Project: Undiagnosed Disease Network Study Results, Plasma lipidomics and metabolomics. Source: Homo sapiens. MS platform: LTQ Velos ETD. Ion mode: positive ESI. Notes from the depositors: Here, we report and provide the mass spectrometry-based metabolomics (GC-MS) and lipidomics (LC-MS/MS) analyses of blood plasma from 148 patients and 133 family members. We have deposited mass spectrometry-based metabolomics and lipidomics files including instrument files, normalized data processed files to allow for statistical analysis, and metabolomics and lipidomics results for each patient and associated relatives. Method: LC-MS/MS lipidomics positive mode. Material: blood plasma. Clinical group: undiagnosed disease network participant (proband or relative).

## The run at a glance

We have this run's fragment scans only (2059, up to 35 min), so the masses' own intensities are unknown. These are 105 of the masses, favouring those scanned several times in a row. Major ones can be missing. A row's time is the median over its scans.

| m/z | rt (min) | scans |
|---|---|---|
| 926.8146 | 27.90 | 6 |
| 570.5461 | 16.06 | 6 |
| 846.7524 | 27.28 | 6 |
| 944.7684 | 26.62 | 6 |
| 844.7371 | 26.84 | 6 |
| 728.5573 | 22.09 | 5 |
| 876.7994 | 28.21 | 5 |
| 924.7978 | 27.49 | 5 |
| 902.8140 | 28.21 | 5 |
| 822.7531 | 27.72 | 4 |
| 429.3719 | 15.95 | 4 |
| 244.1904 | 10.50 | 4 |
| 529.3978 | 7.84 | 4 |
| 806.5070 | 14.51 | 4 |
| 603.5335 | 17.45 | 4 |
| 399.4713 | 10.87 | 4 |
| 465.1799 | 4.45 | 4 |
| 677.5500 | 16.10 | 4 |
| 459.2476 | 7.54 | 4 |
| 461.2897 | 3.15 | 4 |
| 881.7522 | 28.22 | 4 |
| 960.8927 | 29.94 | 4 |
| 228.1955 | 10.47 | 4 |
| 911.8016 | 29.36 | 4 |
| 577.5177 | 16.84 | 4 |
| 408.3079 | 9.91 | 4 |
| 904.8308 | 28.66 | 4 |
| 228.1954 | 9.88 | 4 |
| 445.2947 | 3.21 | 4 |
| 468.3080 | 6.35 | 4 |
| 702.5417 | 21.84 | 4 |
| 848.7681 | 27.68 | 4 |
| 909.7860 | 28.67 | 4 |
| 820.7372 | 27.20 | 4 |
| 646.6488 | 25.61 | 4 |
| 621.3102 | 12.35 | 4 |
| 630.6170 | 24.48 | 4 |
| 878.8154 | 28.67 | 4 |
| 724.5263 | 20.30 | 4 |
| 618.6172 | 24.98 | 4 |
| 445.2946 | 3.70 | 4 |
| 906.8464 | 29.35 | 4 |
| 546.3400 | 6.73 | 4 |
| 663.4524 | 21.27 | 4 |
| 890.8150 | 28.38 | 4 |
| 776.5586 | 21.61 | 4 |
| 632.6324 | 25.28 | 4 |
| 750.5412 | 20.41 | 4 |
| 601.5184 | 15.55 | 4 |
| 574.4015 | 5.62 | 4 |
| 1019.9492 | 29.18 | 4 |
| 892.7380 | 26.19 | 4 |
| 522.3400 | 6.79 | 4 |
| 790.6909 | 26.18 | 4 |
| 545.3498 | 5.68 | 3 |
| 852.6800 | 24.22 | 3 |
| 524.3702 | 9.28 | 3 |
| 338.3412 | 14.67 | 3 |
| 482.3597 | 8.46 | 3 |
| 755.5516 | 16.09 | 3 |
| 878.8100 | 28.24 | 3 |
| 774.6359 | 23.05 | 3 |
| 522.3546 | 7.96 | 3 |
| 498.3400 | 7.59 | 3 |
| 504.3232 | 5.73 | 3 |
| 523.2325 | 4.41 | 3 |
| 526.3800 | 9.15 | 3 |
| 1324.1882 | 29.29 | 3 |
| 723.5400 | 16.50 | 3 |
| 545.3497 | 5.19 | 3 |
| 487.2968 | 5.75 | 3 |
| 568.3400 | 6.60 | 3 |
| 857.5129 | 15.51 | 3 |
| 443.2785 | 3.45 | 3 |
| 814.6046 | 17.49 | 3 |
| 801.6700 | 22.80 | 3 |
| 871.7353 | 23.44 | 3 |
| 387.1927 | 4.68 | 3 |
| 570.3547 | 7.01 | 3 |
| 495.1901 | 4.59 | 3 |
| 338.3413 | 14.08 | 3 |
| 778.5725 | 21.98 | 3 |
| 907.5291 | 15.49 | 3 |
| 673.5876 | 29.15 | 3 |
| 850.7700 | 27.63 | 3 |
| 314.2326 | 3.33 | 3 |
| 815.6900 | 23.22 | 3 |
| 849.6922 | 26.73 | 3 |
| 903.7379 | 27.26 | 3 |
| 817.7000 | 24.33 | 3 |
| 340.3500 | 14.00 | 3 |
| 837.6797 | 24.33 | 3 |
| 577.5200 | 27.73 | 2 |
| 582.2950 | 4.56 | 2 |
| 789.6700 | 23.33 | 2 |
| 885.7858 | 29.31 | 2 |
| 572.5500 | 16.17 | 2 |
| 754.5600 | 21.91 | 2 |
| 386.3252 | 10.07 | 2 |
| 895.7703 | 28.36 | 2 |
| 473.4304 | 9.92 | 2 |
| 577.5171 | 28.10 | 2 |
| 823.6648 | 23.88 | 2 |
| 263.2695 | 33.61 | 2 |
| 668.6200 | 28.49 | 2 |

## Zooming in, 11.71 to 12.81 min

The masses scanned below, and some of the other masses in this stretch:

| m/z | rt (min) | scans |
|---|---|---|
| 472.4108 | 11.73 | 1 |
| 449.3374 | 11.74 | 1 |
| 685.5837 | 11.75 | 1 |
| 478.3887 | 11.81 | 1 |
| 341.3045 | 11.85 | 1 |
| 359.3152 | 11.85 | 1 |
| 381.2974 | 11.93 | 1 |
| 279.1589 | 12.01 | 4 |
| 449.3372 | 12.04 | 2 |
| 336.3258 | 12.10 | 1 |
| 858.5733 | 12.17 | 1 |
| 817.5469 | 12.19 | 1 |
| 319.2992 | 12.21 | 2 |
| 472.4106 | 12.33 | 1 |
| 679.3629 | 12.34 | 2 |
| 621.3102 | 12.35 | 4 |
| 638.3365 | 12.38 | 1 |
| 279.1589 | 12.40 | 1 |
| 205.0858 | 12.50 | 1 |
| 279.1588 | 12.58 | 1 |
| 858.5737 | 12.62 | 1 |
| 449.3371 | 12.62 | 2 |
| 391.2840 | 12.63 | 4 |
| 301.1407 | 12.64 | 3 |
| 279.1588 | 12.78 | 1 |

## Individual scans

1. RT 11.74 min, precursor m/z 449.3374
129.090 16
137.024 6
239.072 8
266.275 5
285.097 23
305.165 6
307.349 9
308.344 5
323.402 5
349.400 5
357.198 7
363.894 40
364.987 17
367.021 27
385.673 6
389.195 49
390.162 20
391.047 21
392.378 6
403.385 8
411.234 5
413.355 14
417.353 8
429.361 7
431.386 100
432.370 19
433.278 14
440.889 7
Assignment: Best ion formula, uncertain: C26H45N2O4+. A better scan would help confirm this. Some main peaks are unassigned, so the spectrum may be mixed.

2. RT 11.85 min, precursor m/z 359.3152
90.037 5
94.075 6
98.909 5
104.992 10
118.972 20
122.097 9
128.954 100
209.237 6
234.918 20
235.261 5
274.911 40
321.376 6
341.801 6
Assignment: Best ion formula, uncertain: C21H43O4+. A better scan would help confirm this. Some main peaks are unassigned, so the spectrum may be mixed.

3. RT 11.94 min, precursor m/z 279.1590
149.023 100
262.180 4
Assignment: C16H23O4+; most likely C16H22O4 as [M+H]+. No structure assigned. Class: Benzene and substituted derivatives.
Chance of each structure for C16H22O4 [M+H]+: Dibutyl phthalate, CCCCOC(=O)c1ccccc1C(=O)OCCCC (0.27); Diisobutyl phthalate, CC(C)COC(=O)c1ccccc1C(=O)OCC(C)C (0.07); Octyl hydrogen phthalate, CCCCCCCCOC(=O)c1ccccc1C(=O)O (0.05); not listed (0.61)
Fragment ions: 149.023 C8H5O3+ (loss of C8H18O)

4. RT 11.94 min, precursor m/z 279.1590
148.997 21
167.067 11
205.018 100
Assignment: The ion is C16H23O4+. A better scan would help confirm this. Some main peaks are unassigned, so the spectrum may be mixed.

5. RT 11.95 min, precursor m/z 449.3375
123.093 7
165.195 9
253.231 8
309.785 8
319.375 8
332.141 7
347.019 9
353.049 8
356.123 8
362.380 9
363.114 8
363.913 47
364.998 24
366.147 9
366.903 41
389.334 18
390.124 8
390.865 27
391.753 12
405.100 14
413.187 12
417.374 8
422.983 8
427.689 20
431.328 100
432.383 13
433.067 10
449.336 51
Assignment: Best ion formula, uncertain: C26H45N2O4+. A better scan would help confirm this. Some main peaks are unassigned, so the spectrum may be mixed.

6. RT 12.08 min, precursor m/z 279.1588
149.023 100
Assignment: C16H23O4+; most likely C16H22O4 as [M+H]+. No structure assigned. Class: Benzene and substituted derivatives.
Fragment ions: 149.023 C8H5O3+ (loss of C8H18O)

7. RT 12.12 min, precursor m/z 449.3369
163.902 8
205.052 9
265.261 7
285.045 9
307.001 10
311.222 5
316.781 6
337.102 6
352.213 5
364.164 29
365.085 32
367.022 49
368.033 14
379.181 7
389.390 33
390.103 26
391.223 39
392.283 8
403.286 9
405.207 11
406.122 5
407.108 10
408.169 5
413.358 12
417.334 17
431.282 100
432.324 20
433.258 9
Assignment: Best ion formula, uncertain: C26H45N2O4+. A better scan would help confirm this. Some main peaks are unassigned, so the spectrum may be mixed.

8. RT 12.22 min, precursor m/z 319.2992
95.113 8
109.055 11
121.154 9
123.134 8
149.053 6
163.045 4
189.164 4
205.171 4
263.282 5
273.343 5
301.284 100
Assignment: The ion is C22H39O+. A better scan would help confirm this. Some main peaks are unassigned, so the spectrum may be mixed.

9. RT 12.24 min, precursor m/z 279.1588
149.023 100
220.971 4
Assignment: C16H23O4+; most likely C16H22O4 as [M+H]+. No structure assigned. Class: Benzene and substituted derivatives.
Fragment ions: 149.023 C8H5O3+ (loss of C8H18O)

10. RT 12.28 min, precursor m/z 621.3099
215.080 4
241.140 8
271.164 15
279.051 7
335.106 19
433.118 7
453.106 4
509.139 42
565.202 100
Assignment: The ion is C33H51O7P2+. A better scan would help confirm this. Some main peaks are unassigned, so the spectrum may be mixed.

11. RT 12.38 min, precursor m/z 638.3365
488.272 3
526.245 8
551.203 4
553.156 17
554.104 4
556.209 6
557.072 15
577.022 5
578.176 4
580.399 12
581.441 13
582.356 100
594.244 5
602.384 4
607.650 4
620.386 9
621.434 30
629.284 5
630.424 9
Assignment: Best ion formula, uncertain: C33H54NO7P2+. Another ion of the same compound would help confirm this.

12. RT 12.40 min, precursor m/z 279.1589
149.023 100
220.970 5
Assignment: C16H23O4+; most likely C16H22O4 as [M+H]+. No structure assigned. Class: Benzene and substituted derivatives.
Chance of each structure for C16H22O4 [M+H]+: Dibutyl phthalate, CCCCOC(=O)c1ccccc1C(=O)OCCCC (0.29); Diisobutyl phthalate, CC(C)COC(=O)c1ccccc1C(=O)OCC(C)C (0.06); Octyl hydrogen phthalate, CCCCCCCCOC(=O)c1ccccc1C(=O)O (0.05); not listed (0.60)
Fragment ions: 149.023 C8H5O3+ (loss of C8H18O)

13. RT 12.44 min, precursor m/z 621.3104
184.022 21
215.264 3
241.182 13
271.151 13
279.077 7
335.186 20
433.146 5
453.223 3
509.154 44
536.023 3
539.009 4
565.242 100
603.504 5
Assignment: The ion is C33H51O7P2+. A better scan would help confirm this.

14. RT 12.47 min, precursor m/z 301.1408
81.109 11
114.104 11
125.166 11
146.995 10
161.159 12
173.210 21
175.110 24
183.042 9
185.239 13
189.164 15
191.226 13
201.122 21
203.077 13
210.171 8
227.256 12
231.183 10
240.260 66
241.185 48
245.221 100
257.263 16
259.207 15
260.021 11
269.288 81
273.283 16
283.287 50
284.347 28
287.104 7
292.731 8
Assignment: Best ion formula, uncertain: C16H22NaO4+. A better scan would help confirm this. Some main peaks are unassigned, so the spectrum may be mixed.

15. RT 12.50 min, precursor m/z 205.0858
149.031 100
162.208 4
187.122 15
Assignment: Best ion formula, uncertain: C12H13O3+. A better scan would help confirm this. Some main peaks are unassigned, so the spectrum may be mixed.

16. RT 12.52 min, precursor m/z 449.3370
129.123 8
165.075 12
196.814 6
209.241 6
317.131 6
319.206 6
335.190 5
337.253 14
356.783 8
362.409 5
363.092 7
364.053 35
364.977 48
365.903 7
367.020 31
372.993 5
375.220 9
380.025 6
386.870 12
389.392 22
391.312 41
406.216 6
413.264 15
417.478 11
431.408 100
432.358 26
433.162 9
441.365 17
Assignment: Best ion formula, uncertain: C26H45N2O4+. A better scan would help confirm this. Some main peaks are unassigned, so the spectrum may be mixed.

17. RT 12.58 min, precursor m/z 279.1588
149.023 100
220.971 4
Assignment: C16H23O4+; most likely C16H22O4 as [M+H]+. No structure assigned. Class: Benzene and substituted derivatives.
Fragment ions: 149.023 C8H5O3+ (loss of C8H18O)

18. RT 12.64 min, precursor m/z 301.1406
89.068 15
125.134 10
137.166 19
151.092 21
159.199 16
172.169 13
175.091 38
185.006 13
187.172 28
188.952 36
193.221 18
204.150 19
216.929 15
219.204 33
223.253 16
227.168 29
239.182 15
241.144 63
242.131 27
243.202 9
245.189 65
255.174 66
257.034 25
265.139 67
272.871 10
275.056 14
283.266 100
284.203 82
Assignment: Best ion formula, uncertain: C16H22NaO4+. Some main peaks are unassigned, so the spectrum may be mixed.

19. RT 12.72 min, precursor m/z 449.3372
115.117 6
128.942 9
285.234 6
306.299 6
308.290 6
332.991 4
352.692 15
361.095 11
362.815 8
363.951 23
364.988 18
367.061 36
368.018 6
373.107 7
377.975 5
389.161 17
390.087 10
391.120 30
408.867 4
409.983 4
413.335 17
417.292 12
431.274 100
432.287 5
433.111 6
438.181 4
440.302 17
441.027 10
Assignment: Best ion formula, uncertain: C26H45N2O4+. A better scan would help confirm this. Some main peaks are unassigned, so the spectrum may be mixed.

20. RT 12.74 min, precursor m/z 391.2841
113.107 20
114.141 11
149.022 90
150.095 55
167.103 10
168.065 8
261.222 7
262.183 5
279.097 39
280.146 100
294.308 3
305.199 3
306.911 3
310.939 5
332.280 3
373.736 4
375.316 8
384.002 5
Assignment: Best ion formula, uncertain: C24H39O4+. A better scan would help confirm this. Some main peaks are unassigned, so the spectrum may be mixed.

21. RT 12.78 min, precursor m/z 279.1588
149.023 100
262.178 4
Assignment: C16H23O4+; most likely C16H22O4 as [M+H]+. No structure assigned. Class: Benzene and substituted derivatives.
Fragment ions: 149.023 C8H5O3+ (loss of C8H18O)

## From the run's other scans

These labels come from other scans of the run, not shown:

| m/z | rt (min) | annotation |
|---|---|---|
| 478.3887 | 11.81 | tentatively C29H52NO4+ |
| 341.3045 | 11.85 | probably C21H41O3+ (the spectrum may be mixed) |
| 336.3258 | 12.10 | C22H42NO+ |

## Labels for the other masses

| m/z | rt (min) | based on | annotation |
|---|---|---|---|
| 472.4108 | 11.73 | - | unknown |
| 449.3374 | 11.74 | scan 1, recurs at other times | tentatively C26H45N2O4+ (the spectrum may be mixed) (perhaps background, or a peak's tail) |
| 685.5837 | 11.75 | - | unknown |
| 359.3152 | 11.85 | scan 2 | tentatively C21H43O4+ (the spectrum may be mixed) |
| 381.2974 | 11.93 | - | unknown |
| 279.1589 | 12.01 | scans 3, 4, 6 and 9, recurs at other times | probably C16H22O4 [M+H]+ (perhaps background, or a peak's tail) |
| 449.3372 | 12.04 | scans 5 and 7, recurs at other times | tentatively C26H45N2O4+ (the spectrum may be mixed) (perhaps background, or a peak's tail) |
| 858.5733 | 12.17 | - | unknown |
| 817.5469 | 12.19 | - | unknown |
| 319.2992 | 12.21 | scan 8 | probably C22H39O+ (the spectrum may be mixed) |
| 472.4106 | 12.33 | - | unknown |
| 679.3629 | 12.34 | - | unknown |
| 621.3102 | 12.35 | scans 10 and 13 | probably C33H51O7P2+ (the spectrum may be mixed) |
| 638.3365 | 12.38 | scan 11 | tentatively C33H54NO7P2+ |
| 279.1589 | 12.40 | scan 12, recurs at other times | probably C16H22O4 [M+H]+ (perhaps background, or a peak's tail) |
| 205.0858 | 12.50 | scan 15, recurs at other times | tentatively C12H13O3+ (the spectrum may be mixed) (perhaps background, or a peak's tail) |
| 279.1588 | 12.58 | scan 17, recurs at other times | probably C16H22O4 [M+H]+ (perhaps background, or a peak's tail) |
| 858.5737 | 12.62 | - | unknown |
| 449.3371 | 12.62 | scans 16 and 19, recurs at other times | tentatively C26H45N2O4+ (the spectrum may be mixed) (perhaps background, or a peak's tail) |
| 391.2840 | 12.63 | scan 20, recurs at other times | tentatively C24H39O4+ (the spectrum may be mixed) (perhaps background, or a peak's tail) |
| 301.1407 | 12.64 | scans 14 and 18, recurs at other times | tentatively C16H22NaO4+ (the spectrum may be mixed) (perhaps background, or a peak's tail) |
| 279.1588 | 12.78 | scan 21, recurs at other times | probably C16H22O4 [M+H]+ (perhaps background, or a peak's tail) |